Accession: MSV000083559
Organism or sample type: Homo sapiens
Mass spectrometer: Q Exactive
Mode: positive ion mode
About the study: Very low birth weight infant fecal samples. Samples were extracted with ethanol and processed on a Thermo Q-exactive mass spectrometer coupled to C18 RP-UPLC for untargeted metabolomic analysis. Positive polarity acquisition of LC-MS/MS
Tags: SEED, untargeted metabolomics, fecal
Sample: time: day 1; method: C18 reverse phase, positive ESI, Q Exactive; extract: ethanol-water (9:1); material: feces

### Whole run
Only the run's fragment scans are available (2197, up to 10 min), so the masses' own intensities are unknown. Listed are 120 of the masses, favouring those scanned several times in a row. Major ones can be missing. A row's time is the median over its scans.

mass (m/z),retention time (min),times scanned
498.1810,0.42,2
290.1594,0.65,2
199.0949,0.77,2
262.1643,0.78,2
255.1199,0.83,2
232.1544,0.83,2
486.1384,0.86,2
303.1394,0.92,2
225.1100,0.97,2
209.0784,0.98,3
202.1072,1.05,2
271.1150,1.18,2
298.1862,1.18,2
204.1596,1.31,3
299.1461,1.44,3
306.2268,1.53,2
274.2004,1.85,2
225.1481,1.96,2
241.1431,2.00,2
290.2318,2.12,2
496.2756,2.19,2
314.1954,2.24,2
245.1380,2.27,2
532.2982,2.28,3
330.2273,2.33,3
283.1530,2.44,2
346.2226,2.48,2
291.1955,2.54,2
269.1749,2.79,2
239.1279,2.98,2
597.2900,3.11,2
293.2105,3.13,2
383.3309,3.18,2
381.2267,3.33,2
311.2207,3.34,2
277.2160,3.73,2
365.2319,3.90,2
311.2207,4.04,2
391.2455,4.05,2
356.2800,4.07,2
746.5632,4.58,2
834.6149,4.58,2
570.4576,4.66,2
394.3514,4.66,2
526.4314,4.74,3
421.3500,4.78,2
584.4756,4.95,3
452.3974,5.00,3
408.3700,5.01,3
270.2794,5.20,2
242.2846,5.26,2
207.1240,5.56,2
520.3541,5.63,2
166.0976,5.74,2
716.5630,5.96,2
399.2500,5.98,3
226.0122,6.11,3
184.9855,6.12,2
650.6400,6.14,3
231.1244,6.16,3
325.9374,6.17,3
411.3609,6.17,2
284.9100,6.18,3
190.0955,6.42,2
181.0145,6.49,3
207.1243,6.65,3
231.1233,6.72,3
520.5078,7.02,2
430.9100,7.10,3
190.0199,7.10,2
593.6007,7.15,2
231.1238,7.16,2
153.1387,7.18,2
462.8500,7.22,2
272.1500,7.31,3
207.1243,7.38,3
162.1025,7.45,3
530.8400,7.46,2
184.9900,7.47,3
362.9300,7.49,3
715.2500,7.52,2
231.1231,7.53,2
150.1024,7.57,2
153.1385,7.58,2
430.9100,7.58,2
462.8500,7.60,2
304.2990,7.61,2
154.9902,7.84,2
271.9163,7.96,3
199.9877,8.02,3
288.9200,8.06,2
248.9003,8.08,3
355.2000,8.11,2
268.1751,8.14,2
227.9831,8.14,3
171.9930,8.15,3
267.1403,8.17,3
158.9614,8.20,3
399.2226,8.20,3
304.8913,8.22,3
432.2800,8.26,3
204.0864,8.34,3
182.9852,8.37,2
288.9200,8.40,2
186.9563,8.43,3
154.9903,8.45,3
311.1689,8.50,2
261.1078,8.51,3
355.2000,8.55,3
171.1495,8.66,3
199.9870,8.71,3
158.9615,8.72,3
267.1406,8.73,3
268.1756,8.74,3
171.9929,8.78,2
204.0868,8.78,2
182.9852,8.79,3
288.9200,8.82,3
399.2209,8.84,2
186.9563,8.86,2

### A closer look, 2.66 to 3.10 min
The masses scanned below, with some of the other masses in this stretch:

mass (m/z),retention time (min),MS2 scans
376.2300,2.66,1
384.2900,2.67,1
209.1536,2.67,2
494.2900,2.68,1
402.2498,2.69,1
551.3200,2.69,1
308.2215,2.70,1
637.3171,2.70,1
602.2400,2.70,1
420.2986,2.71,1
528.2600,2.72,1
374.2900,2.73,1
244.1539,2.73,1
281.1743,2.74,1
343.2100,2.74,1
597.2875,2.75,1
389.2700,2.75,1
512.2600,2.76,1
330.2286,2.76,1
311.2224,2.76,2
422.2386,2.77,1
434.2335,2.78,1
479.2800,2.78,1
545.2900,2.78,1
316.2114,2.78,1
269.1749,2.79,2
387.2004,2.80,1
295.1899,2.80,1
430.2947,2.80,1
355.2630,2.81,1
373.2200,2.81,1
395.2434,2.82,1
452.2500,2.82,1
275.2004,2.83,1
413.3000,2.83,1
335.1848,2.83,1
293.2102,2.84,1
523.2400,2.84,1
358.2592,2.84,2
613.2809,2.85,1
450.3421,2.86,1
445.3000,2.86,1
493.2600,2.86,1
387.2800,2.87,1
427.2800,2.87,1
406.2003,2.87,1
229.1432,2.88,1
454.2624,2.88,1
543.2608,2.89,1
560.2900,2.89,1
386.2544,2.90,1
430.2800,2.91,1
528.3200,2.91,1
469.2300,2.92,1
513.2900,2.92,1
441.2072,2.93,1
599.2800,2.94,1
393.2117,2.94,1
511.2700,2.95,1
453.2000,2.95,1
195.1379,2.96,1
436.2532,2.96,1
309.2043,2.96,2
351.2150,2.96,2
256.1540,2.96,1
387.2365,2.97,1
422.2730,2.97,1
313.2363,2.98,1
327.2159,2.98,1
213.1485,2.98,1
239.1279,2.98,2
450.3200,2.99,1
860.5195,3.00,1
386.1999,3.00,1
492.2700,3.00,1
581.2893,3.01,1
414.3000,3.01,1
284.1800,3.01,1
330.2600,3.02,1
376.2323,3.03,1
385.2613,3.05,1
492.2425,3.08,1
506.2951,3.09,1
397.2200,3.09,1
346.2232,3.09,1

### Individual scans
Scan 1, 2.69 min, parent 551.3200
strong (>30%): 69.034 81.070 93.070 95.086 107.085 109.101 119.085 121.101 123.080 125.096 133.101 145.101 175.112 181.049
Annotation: Tentative composition C30H47O9+. Estimated probability 0.61.
Assigned peaks: 181.049 C9H9O4+; 175.112 C12H15O+; 145.101 C11H13+; 133.101 C10H13+; 125.096 C8H13O+; 123.080 C8H11O+; 121.101 C9H13+; 119.085 C9H11+; 109.101 C8H13+; 107.085 C8H11+; 95.086 C7H11+; 93.070 C7H9+; 81.070 C6H9+; 69.034 C4H5O+

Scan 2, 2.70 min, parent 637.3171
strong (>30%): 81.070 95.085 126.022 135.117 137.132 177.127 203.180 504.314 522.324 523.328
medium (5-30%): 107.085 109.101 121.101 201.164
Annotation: Tentative composition C29H53N2O9S2+. Estimated probability 0.54.
Assigned peaks: 504.314 C25H46NO9+; 203.180 C15H23+; 201.164 C15H21+; 177.127 C12H17O+; 137.132 C10H17+; 135.117 C10H15+; 126.022 C2H8NO3S+; 121.101 C9H13+; 109.101 C8H13+; 107.085 C8H11+; 95.085 C7H11+; 81.070 C6H9+

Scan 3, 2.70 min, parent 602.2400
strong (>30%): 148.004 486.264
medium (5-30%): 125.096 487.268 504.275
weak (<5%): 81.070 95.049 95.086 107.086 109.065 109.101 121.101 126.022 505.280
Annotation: Likely taurodeoxycholic acid 3-sulfate, CC(CCC(=O)NCCS(=O)(=O)O)C1CCC2C3CCC4CC(OS(=O)(=O)O)CCC4(C)C3CC(O)C12C or a close isomer (C26H45NO9S2, [M+Na]+). Estimated probability 0.89.
Structure candidates for C26H45NO9S2 [M+Na]+, most likely first: taurodeoxycholic acid 3-sulfate, CC(CCC(=O)NCCS(=O)(=O)O)C1CCC2C3CCC4CC(OS(=O)(=O)O)CCC4(C)C3CC(O)C12C, p=0.32; Taurochenodeoxycholic acid 3-sulfate, CC(CCC(=O)NCCS(=O)(=O)O)C1CCC2C3C(O)CC4CC(OS(=O)(=O)O)CCC4(C)C3CCC12C, p=0.08; Taurochenodeoxycholic acid 7-sulfate, CC(CCC(=O)NCCS(=O)(=O)O)C1CCC2C3C(OS(=O)(=O)O)CC4CC(O)CCC4(C)C3CCC12C, p=0.05; not listed, p=0.55
Assigned peaks: 504.275 C26H43NNaO5S+; 126.022 C2H8NO3S+; 125.096 C8H13O+; 121.101 C9H13+; 107.086 C8H11+; 95.086 C7H11+; 81.070 C6H9+

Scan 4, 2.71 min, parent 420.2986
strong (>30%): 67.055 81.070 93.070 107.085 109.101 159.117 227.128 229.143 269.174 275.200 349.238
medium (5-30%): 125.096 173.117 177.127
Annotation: Ion C21H42NO7+, likely [M+NH4]+ of C21H38O7; structure open. A better scan would help confirm this. Estimated probability 0.83.
Assigned peaks: 349.238 C21H33O4+; 275.200 C18H27O2+; 229.143 C12H21O4+; 227.128 C12H19O4+; 177.127 C12H17O+; 173.117 C9H17O3+; 159.117 C12H15+; 125.096 C8H13O+; 109.101 C8H13+; 107.085 C8H11+; 93.070 C7H9+; 81.070 C6H9+; 67.055 C5H7+

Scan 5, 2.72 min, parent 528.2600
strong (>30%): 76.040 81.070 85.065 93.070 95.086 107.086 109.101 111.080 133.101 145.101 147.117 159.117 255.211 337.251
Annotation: The ion is C26H42NO8S+. Estimated probability 1.00.
Assigned peaks: 337.251 C24H33O+; 255.211 C19H27+; 159.117 C12H15+; 147.117 C11H15+; 145.101 C11H13+; 133.101 C10H13+; 111.080 C7H11O+; 109.101 C8H13+; 107.086 C8H11+; 95.086 C7H11+; 93.070 C7H9+; 85.065 C5H9O+; 81.070 C6H9+; 76.040 C2H6NO2+

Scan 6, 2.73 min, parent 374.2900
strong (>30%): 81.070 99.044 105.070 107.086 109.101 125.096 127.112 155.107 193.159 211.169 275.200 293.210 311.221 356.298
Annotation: Ion C20H40NO5+, likely [M+NH4]+ of C20H36O5; structure open. A better scan would help confirm this. Estimated probability 0.83.
Assigned peaks: 311.221 C18H31O4+; 293.210 C18H29O3+; 275.200 C18H27O2+; 211.169 C13H23O2+; 193.159 C13H21O+; 155.107 C9H15O2+; 127.112 C8H15O+; 125.096 C8H13O+; 109.101 C8H13+; 107.086 C8H11+; 105.070 C8H9+; 99.044 C5H7O2+; 81.070 C6H9+

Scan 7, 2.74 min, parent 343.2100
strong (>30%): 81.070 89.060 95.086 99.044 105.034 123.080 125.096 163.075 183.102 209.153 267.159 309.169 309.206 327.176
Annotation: Tentative composition C18H31O6+. A better scan would help confirm this. Estimated probability 0.74.
Assigned peaks: 309.169 C17H25O5+; 267.159 C15H23O4+; 209.153 C13H21O2+; 183.102 C10H15O3+; 163.075 C10H11O2+; 125.096 C8H13O+; 123.080 C8H11O+; 105.034 C7H5O+; 99.044 C5H7O2+; 95.086 C7H11+; 89.060 C4H9O2+; 81.070 C6H9+

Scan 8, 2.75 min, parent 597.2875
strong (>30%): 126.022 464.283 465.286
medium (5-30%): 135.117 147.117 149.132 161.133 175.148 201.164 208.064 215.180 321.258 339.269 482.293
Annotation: Comes out with scan 3, and together they fit one molecule, C26H45NO9S2, as [M+Na]+ there and [M+NH4]+ here. From this scan alone: Taurochenodeoxycholic acid 3-sulfate, CC(CCC(=O)NCCS(=O)(=O)O)C1CCC2C3C(O)CC4CC(OS(=O)(=O)O)CCC4(C)C3CCC12C or a close isomer (C26H45NO9S2, [M+NH4]+). Estimated probability 0.91.
Structure candidates for C26H45NO9S2 [M+NH4]+, most likely first: Taurochenodeoxycholic acid 3-sulfate, CC(CCC(=O)NCCS(=O)(=O)O)C1CCC2C3C(O)CC4CC(OS(=O)(=O)O)CCC4(C)C3CCC12C, p=0.38; Taurochenodeoxycholic acid 7-sulfate, CC(CCC(=O)NCCS(=O)(=O)O)C1CCC2C3C(OS(=O)(=O)O)CC4CC(O)CCC4(C)C3CCC12C, p=0.12; taurodeoxycholic acid 3-sulfate, CC(CCC(=O)NCCS(=O)(=O)O)C1CCC2C3CCC4CC(OS(=O)(=O)O)CCC4(C)C3CC(O)C12C, p=0.09; not listed, p=0.41
Assigned peaks: 464.283 C22H42NO9+; 339.269 C24H35O+; 215.180 C16H23+; 208.064 C7H14NO4S+; 201.164 C15H21+; 175.148 C13H19+; 161.133 C12H17+; 149.132 C11H17+; 147.117 C11H15+; 135.117 C10H15+; 126.022 C2H8NO3S+

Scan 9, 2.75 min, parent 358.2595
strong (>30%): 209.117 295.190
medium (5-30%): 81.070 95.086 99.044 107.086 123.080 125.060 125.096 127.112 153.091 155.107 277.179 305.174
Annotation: Tentative composition C19H36NO5+. Estimated probability 0.55.
Assigned peaks: 295.190 C17H27O4+; 277.179 C17H25O3+; 155.107 C9H15O2+; 153.091 C9H13O2+; 127.112 C8H15O+; 125.096 C8H13O+; 125.060 C7H9O2+; 123.080 C8H11O+; 107.086 C8H11+; 99.044 C5H7O2+; 95.086 C7H11+; 81.070 C6H9+

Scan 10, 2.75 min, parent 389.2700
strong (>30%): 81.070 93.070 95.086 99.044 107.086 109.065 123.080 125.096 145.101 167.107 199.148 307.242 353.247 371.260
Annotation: Tentative composition C24H37O4+. Estimated probability 0.86.
Structure candidates for C24H36O4 [M+H]+, most likely first: 3,12-Diketocholanic acid, CC(CCC(=O)O)C1CCC2C3CCC4CC(=O)CCC4(C)C3CC(=O)C12C, p=0.25; 3beta-Hydroxy-11-oxo-5beta-chol-8-en-24-oic Acid, CC(CCC(=O)O)C1CCC2C3=C(C(=O)CC21C)C1(C)CCC(O)CC1CC3, p=0.07; 3alpha-Hydroxy-15-oxo-5beta-chol-8-en-24-oic Acid, CC(CCC(=O)O)C1CC(=O)C2C3=C(CCC21C)C1(C)CCC(O)CC1CC3, p=0.07; not listed, p=0.61
Assigned peaks: 371.260 C24H35O3+; 353.247 C24H33O2+; 307.242 C23H31+; 199.148 C15H19+; 167.107 C10H15O2+; 145.101 C11H13+; 125.096 C8H13O+; 123.080 C8H11O+; 109.065 C7H9O+; 107.086 C8H11+; 99.044 C5H7O2+; 95.086 C7H11+; 93.070 C7H9+; 81.070 C6H9+

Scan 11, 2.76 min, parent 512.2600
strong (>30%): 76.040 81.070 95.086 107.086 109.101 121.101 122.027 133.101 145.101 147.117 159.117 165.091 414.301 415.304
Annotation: Small ions: 159.117 C12H15+, 147.117 C11H15+, 145.101 C11H13+, 133.101 C10H13+, 121.101 C9H13+, 109.101 C8H13+, 107.086 C8H11+, 95.086 C7H11+, 81.070 C6H9+, 76.040 C2H6NO2+. No confident formula. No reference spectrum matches.

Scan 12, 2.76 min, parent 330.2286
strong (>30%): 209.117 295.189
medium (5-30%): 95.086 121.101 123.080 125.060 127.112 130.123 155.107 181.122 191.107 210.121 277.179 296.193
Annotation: Ion C17H32NO5+, likely [M+NH4]+ of C17H28O5; structure open. Much of the strong signal is not assigned to this ion.

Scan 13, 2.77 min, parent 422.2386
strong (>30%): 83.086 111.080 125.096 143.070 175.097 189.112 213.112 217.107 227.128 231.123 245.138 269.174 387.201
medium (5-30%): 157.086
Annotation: Tentative composition C19H36NO9+.
Assigned peaks: 387.201 C19H31O8+; 269.174 C15H25O4+; 245.138 C12H21O5+; 231.123 C11H19O5+; 227.128 C12H19O4+; 217.107 C10H17O5+; 213.112 C11H17O4+; 189.112 C9H17O4+; 175.097 C8H15O4+; 157.086 C8H13O3+; 143.070 C7H11O3+; 125.096 C8H13O+; 111.080 C7H11O+; 83.086 C6H11+

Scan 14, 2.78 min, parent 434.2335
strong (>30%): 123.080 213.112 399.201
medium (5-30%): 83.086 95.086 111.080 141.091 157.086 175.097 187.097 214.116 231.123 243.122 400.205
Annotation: Tentative composition C24H36NO4S+. A better scan would help confirm this. Estimated probability 0.54.
Assigned peaks: 399.201 C24H31O3S+; 213.112 C11H17O4+; 187.097 C9H15O4+; 175.097 C8H15O4+; 157.086 C8H13O3+; 141.091 C8H13O2+; 123.080 C8H11O+; 111.080 C7H11O+; 95.086 C7H11+; 83.086 C6H11+

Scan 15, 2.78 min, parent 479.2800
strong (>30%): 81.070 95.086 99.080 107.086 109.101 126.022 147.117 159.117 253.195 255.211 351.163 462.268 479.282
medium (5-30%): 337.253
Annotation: Tentative composition C27H43O5S+. Estimated probability 0.56.
Assigned peaks: 479.282 C27H43O5S+ (precursor); 351.163 C19H27O4S+; 337.253 C24H33O+; 255.211 C19H27+; 253.195 C19H25+; 159.117 C12H15+; 147.117 C11H15+; 109.101 C8H13+; 107.086 C8H11+; 99.080 C6H11O+; 95.086 C7H11+; 81.070 C6H9+

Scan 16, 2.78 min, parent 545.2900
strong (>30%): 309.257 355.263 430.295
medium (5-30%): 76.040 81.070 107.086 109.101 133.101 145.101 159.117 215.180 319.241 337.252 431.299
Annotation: Ion C26H45N2O8S+, likely [M+NH4]+ of C26H41NO8S; structure open. Estimated probability 0.97. Likely class: Steroids and steroid derivatives.
Assigned peaks: 355.263 C24H35O2+; 309.257 C23H33+; 215.180 C16H23+; 159.117 C12H15+; 145.101 C11H13+; 133.101 C10H13+; 109.101 C8H13+; 107.086 C8H11+; 81.070 C6H9+; 76.040 C2H6NO2+

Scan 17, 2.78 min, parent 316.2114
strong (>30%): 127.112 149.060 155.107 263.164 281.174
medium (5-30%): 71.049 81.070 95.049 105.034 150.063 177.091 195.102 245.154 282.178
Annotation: Ion C16H30NO5+, likely [M+NH4]+ of C16H26O5; structure open. Estimated probability 0.77.
Assigned peaks: 281.174 C16H25O4+; 263.164 C16H23O3+; 245.154 C16H21O2+; 155.107 C9H15O2+; 149.060 C9H9O2+; 127.112 C8H15O+; 105.034 C7H5O+; 95.049 C6H7O+; 81.070 C6H9+; 71.049 C4H7O+

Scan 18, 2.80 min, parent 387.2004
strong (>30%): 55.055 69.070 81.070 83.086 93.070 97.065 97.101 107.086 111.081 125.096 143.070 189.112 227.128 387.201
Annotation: Ion C19H31O8+, likely [M+H]+ of C19H30O8; structure open. Estimated probability 0.76.
Assigned peaks: 387.201 C19H31O8+ (precursor); 227.128 C12H19O4+; 189.112 C9H17O4+; 143.070 C7H11O3+; 125.096 C8H13O+; 111.081 C7H11O+; 107.086 C8H11+; 97.101 C7H13+; 97.065 C6H9O+; 93.070 C7H9+; 83.086 C6H11+; 81.070 C6H9+; 69.070 C5H9+; 55.055 C4H7+

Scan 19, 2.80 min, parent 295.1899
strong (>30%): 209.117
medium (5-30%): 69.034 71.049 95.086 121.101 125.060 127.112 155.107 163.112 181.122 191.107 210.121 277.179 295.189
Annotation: Comes out with scan 12, and the two masses fit one molecule, C17H28O5, as [M+NH4]+ there and [M+H-H2O]+ here. So this ion is probably C17H27O4+.
Assigned peaks: 295.189 C17H27O4+ (precursor); 277.179 C17H25O3+; 209.117 C12H17O3+; 191.107 C12H15O2+; 181.122 C11H17O2+; 163.112 C11H15O+; 155.107 C9H15O2+; 127.112 C8H15O+; 125.060 C7H9O2+; 121.101 C9H13+; 95.086 C7H11+; 71.049 C4H7O+; 69.034 C4H5O+

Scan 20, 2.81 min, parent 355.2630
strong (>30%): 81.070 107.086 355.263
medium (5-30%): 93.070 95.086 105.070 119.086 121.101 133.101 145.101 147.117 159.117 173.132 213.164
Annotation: The ion is C24H35O2+. Estimated probability 1.00. Likely class: Steroids and steroid derivatives.
Assigned peaks: 355.263 C24H35O2+ (precursor); 213.164 C16H21+; 173.132 C13H17+; 159.117 C12H15+; 147.117 C11H15+; 145.101 C11H13+; 133.101 C10H13+; 121.101 C9H13+; 119.086 C9H11+; 107.086 C8H11+; 105.070 C8H9+; 95.086 C7H11+; 93.070 C7H9+; 81.070 C6H9+

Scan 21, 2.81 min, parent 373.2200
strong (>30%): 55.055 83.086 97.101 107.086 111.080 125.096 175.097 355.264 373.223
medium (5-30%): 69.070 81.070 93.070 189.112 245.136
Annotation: Tentative composition C19H33O7+. Estimated probability 0.88.
Assigned peaks: 373.223 C19H33O7+ (precursor); 189.112 C9H17O4+; 175.097 C8H15O4+; 125.096 C8H13O+; 111.080 C7H11O+; 107.086 C8H11+; 97.101 C7H13+; 93.070 C7H9+; 83.086 C6H11+; 81.070 C6H9+; 69.070 C5H9+; 55.055 C4H7+

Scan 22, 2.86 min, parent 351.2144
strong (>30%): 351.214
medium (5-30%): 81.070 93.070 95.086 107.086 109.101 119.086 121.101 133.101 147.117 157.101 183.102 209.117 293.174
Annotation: The ion is C20H31O5+. Estimated probability 0.99.
Assigned peaks: 351.214 C20H31O5+ (precursor); 293.174 C17H25O4+; 209.117 C12H17O3+; 183.102 C10H15O3+; 157.101 C12H13+; 147.117 C11H15+; 133.101 C10H13+; 121.101 C9H13+; 119.086 C9H11+; 109.101 C8H13+; 107.086 C8H11+; 95.086 C7H11+; 93.070 C7H9+; 81.070 C6H9+

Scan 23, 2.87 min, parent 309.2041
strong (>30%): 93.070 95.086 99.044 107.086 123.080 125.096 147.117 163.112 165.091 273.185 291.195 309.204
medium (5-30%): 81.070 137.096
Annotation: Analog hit: FA 18:2;O3 | [M+H-2H2O]+ | delta +15.9949 | +O. Ion formula C18H29O4+. Treat the relationship as a lead only.
Assigned peaks: 309.204 C18H29O4+ (precursor); 291.195 C18H27O3+; 273.185 C18H25O2+; 165.091 C10H13O2+; 163.112 C11H15O+; 147.117 C11H15+; 137.096 C9H13O+; 125.096 C8H13O+; 123.080 C8H11O+; 107.086 C8H11+; 95.086 C7H11+; 93.070 C7H9+; 81.070 C6H9+

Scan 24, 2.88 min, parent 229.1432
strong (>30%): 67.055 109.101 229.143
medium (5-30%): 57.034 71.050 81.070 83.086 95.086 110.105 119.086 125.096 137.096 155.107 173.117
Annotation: The ion is C12H21O4+. Estimated probability 1.00.
Assigned peaks: 229.143 C12H21O4+ (precursor); 173.117 C9H17O3+; 155.107 C9H15O2+; 137.096 C9H13O+; 125.096 C8H13O+; 119.086 C9H11+; 109.101 C8H13+; 95.086 C7H11+; 83.086 C6H11+; 81.070 C6H9+; 71.050 C4H7O+; 67.055 C5H7+; 57.034 C3H5O+

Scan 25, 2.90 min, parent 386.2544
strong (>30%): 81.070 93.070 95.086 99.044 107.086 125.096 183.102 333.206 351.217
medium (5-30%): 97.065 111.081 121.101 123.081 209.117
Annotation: Ion C20H36NO6+, likely [M+NH4]+ of C20H32O6; structure open. Estimated probability 0.97.
Assigned peaks: 351.217 C20H31O5+; 333.206 C20H29O4+; 209.117 C12H17O3+; 183.102 C10H15O3+; 125.096 C8H13O+; 123.081 C8H11O+; 121.101 C9H13+; 111.081 C7H11O+; 107.086 C8H11+; 99.044 C5H7O2+; 97.065 C6H9O+; 95.086 C7H11+; 93.070 C7H9+; 81.070 C6H9+

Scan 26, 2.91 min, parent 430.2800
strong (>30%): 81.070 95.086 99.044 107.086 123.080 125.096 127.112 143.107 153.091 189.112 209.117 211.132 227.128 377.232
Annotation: The ion is C22H40NO7+. Estimated probability 0.97.
Assigned peaks: 377.232 C22H33O5+; 227.128 C12H19O4+; 211.132 C12H19O3+; 209.117 C12H17O3+; 189.112 C9H17O4+; 153.091 C9H13O2+; 143.107 C8H15O2+; 127.112 C8H15O+; 125.096 C8H13O+; 123.080 C8H11O+; 107.086 C8H11+; 99.044 C5H7O2+; 95.086 C7H11+; 81.070 C6H9+

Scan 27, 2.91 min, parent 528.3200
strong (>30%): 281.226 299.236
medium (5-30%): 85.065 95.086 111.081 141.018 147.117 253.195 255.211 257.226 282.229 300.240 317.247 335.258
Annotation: Ion C27H46NO9+, likely [M+NH4]+ of C27H42O9; structure open. Estimated probability 0.95.
Assigned peaks: 335.258 C21H35O3+; 317.247 C21H33O2+; 299.236 C21H31O+; 281.226 C21H29+; 257.226 C19H29+; 255.211 C19H27+; 253.195 C19H25+; 147.117 C11H15+; 141.018 C6H5O4+; 111.081 C7H11O+; 95.086 C7H11+; 85.065 C5H9O+

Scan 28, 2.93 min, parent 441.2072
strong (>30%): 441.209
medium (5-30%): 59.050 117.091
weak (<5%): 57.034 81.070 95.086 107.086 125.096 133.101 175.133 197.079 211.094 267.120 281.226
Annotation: Ion C20H34NaO9+, likely [M+Na]+ of C20H34O9; structure open. Estimated probability 0.96.
Assigned peaks: 441.209 C20H34NaO9+ (precursor); 267.120 C12H20NaO5+; 211.094 C9H16NaO4+; 197.079 C8H14NaO4+; 175.133 C9H19O3+; 133.101 C10H13+; 125.096 C8H13O+; 117.091 C6H13O2+; 107.086 C8H11+; 95.086 C7H11+; 81.070 C6H9+; 59.050 C3H7O+; 57.034 C3H5O+

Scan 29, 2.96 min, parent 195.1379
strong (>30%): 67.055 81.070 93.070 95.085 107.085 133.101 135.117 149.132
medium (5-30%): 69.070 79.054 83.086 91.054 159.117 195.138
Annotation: The ion is C12H19O2+. Estimated probability 1.00.
Assigned peaks: 195.138 C12H19O2+ (precursor); 159.117 C12H15+; 149.132 C11H17+; 135.117 C10H15+; 133.101 C10H13+; 107.085 C8H11+; 95.085 C7H11+; 93.070 C7H9+; 91.054 C7H7+; 83.086 C6H11+; 81.070 C6H9+; 79.054 C6H7+; 69.070 C5H9+; 67.055 C5H7+

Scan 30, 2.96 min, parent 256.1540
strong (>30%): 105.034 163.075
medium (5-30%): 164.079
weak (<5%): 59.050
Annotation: Ion C13H22NO4+, likely [M+NH4]+ of C13H18O4; structure open. Estimated probability 0.99.
Structure candidates for C13H18O4 [M+NH4]+, most likely first: 1-(1-hydroxypropan-2-yloxy)propan-2-yl benzoate, CC(CO)OCC(C)OC(=O)c1ccccc1, p=0.13; 1-(2-hydroxypropoxy)propan-2-yl benzoate, CC(O)COCC(C)OC(=O)c1ccccc1, p=0.10; 2-(2-hydroxypropoxy)propyl benzoate, CC(O)COC(C)COC(=O)c1ccccc1, p=0.08; 2-(1-hydroxypropan-2-yloxy)propyl benzoate, CC(CO)OC(C)COC(=O)c1ccccc1, p=0.05; not listed, p=0.64
Assigned peaks: 163.075 C10H11O2+; 105.034 C7H5O+; 59.050 C3H7O+

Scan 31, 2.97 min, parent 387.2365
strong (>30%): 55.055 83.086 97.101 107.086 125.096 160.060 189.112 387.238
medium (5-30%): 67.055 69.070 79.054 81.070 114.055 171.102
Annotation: The ion is C20H35O7+. Estimated probability 1.00.
Assigned peaks: 387.238 C20H35O7+ (precursor); 189.112 C9H17O4+; 171.102 C9H15O3+; 125.096 C8H13O+; 107.086 C8H11+; 97.101 C7H13+; 83.086 C6H11+; 81.070 C6H9+; 79.054 C6H7+; 69.070 C5H9+; 67.055 C5H7+; 55.055 C4H7+

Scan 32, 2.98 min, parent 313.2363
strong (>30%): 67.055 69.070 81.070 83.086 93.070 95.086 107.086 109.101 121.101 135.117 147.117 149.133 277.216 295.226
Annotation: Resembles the [M+H-H2O]+ spectrum of FA 18:2;O3 (m/z 311.2217); the precursor differs by +H2. Ion formula C18H33O4+. Reads as two more hydrogens (a reduced form). The link is tentative.
Assigned peaks: 295.226 C18H31O3+; 277.216 C18H29O2+; 149.133 C11H17+; 147.117 C11H15+; 135.117 C10H15+; 121.101 C9H13+; 109.101 C8H13+; 107.086 C8H11+; 95.086 C7H11+; 93.070 C7H9+; 83.086 C6H11+; 81.070 C6H9+; 69.070 C5H9+; 67.055 C5H7+

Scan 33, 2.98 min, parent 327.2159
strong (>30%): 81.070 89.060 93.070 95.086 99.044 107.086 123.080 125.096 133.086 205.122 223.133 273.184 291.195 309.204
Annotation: The ion is C18H31O5+. Estimated probability 0.99.
Assigned peaks: 309.204 C18H29O4+; 291.195 C18H27O3+; 273.184 C18H25O2+; 223.133 C13H19O3+; 125.096 C8H13O+; 123.080 C8H11O+; 107.086 C8H11+; 99.044 C5H7O2+; 95.086 C7H11+; 93.070 C7H9+; 81.070 C6H9+

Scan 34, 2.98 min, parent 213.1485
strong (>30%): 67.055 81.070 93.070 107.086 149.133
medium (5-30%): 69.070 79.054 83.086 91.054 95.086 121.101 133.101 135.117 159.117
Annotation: The ion is C12H21O3+. Estimated probability 1.00.
Assigned peaks: 159.117 C12H15+; 149.133 C11H17+; 135.117 C10H15+; 133.101 C10H13+; 121.101 C9H13+; 107.086 C8H11+; 95.086 C7H11+; 93.070 C7H9+; 91.054 C7H7+; 83.086 C6H11+; 81.070 C6H9+; 79.054 C6H7+; 69.070 C5H9+; 67.055 C5H7+

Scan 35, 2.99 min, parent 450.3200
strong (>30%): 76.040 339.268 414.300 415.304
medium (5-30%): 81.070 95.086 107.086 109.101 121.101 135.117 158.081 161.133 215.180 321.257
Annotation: C26H43NO5, [M+H]+: Glycoursodeoxycholic acid or an isomer (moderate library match). CC(CCC(=O)NCC(=O)O)C1CCC2C3C(O)CC4CC(O)CCC4(C)C3CCC12C Ambiguous: glycodeoxycholic acid (CC(CCC(=O)NCC(=O)O)C1CCC2C3CCC4CC(O)CCC4(C)C3CC(O)C12C) fits too.
Assigned peaks: 414.300 C26H40NO3+; 339.268 C24H35O+; 321.257 C24H33+; 215.180 C16H23+; 161.133 C12H17+; 158.081 C7H12NO3+; 135.117 C10H15+; 121.101 C9H13+; 109.101 C8H13+; 107.086 C8H11+; 95.086 C7H11+; 81.070 C6H9+; 76.040 C2H6NO2+

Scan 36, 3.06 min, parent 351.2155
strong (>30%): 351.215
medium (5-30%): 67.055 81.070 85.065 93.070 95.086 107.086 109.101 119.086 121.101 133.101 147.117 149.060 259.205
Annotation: Elutes with scan 25, and the two masses fit one molecule, C20H32O6, as [M+NH4]+ there and [M+H-H2O]+ here. Going by this scan only: Tentative composition C18H32NaO5+. Estimated probability 0.56.
Assigned peaks: 351.215 C18H32NaO5+ (precursor); 149.060 C9H9O2+; 147.117 C11H15+; 133.101 C10H13+; 121.101 C9H13+; 119.086 C9H11+; 109.101 C8H13+; 107.086 C8H11+; 95.086 C7H11+; 93.070 C7H9+; 85.065 C5H9O+; 81.070 C6H9+; 67.055 C5H7+

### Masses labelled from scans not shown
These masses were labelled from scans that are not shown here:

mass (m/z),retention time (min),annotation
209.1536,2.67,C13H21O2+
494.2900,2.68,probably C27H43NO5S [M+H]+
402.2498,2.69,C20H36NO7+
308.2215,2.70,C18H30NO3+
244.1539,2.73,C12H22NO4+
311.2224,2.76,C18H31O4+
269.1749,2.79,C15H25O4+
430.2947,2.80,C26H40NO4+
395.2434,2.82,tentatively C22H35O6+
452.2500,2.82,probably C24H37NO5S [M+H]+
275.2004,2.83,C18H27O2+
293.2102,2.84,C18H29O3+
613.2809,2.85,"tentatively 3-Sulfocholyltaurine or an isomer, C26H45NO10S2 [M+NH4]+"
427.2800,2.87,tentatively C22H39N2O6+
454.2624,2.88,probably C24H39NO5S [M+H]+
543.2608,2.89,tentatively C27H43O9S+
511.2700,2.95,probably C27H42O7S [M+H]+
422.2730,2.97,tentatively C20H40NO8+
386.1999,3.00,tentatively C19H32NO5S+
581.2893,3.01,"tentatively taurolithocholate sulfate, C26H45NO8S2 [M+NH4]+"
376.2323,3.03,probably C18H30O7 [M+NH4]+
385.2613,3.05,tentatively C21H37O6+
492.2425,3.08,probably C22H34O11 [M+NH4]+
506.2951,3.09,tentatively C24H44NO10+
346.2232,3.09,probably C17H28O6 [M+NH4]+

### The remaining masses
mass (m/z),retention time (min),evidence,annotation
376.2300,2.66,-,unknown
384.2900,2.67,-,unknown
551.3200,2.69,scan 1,tentatively C30H47O9+
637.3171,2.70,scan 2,tentatively C29H53N2O9S2+
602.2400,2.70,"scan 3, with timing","likely taurodeoxycholic acid 3-sulfate or an isomer, C26H45NO9S2 [M+Na]+, though it may just be [M+Na]+ of the molecule that gives 597.2875 (Taurochenodeoxycholic acid 3-sulfate or an isomer)"
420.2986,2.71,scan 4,probably C21H38O7 [M+NH4]+
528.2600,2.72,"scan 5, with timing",probably [M+H]+ of the molecule that gives 545.2900 (C26H41NO8S)
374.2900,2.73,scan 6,probably C20H36O5 [M+NH4]+
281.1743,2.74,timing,probably [M+H-H2O]+ of the molecule that gives 316.2114 (C16H26O5)
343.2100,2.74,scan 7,tentatively C18H31O6+
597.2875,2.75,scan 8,"Taurochenodeoxycholic acid 3-sulfate or an isomer, C26H45NO9S2 [M+NH4]+"
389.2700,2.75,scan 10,tentatively C24H37O4+
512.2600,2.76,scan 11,unknown
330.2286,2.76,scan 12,probably C17H28O5 [M+NH4]+ (the spectrum may be mixed)
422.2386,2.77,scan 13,tentatively C19H36NO9+
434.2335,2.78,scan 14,tentatively C24H36NO4S+
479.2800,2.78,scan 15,tentatively C27H43O5S+
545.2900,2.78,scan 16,probably C26H41NO8S [M+NH4]+
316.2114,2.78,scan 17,probably C16H26O5 [M+NH4]+
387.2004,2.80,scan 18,probably C19H30O8 [M+H]+
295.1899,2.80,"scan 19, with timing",probably [M+H-H2O]+ of the molecule that gives 330.2286 (C17H28O5)
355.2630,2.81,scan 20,C24H35O2+
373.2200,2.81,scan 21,tentatively C19H33O7+
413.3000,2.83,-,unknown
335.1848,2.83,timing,probably [M+Na]+ of the molecule that gives 330.2286 (C17H28O5)
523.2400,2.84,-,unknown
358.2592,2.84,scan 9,tentatively C19H36NO5+
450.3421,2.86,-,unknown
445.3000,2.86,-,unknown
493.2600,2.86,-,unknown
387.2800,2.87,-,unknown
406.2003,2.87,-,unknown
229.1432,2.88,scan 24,C12H21O4+
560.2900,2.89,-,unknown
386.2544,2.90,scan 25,probably C20H32O6 [M+NH4]+
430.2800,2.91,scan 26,C22H40NO7+
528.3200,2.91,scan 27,probably C27H42O9 [M+NH4]+
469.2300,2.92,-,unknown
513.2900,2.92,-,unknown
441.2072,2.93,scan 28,probably C20H34O9 [M+Na]+
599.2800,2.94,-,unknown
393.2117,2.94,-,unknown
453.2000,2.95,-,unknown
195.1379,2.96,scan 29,C12H19O2+
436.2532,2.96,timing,probably [M+NH4]+ of the molecule that gives 441.2072 (C20H34O9)
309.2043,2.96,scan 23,C18H29O4+
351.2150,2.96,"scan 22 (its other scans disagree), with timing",probably [M+H-H2O]+ of the molecule that gives 386.2544 (C20H32O6)
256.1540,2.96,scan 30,probably C13H18O4 [M+NH4]+
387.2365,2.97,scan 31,C20H35O7+
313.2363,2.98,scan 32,C18H33O4+
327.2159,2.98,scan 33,C18H31O5+
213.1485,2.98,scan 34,C12H21O3+
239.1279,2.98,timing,probably [M+H]+ of the molecule that gives 256.1540 (C13H18O4)
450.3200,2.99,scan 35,"tentatively Glycoursodeoxycholic acid or an isomer, C26H43NO5 [M+H]+"
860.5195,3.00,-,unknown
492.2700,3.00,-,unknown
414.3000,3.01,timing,probably [M+H-2H2O]+ of the molecule that gives 450.3200 (tentatively Glycoursodeoxycholic acid or an isomer)
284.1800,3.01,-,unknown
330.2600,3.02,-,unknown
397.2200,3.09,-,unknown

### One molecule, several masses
- At 2.76 min, 3 masses probably come from one molecule, C17H28O5: 330.2286 [M+NH4]+, 335.1848 [M+Na]+ and 295.1899 [M+H-H2O]+.
- At 2.78 min, 2 masses probably come from one molecule, C26H41NO8S: 545.2900 [M+NH4]+ and 528.2600 [M+H]+.
- At 2.78 min, 2 masses probably come from one molecule, C16H26O5: 316.2114 [M+NH4]+ and 281.1743 [M+H-H2O]+.
- At 2.90 min, 2 masses probably come from one molecule, C20H32O6: 386.2544 [M+NH4]+ and 351.2150 [M+H-H2O]+.
- At 2.93 min, 2 masses probably come from one molecule, C20H34O9: 441.2072 [M+Na]+ and 436.2532 [M+NH4]+.
- At 2.96 min, 2 masses probably come from one molecule, C13H18O4: 256.1540 [M+NH4]+ and 239.1279 [M+H]+.
- At 2.99 min, 2 masses probably come from one molecule, tentatively Glycoursodeoxycholic acid or an isomer (C26H43NO5): 450.3200 [M+H]+ and 414.3000 [M+H-2H2O]+.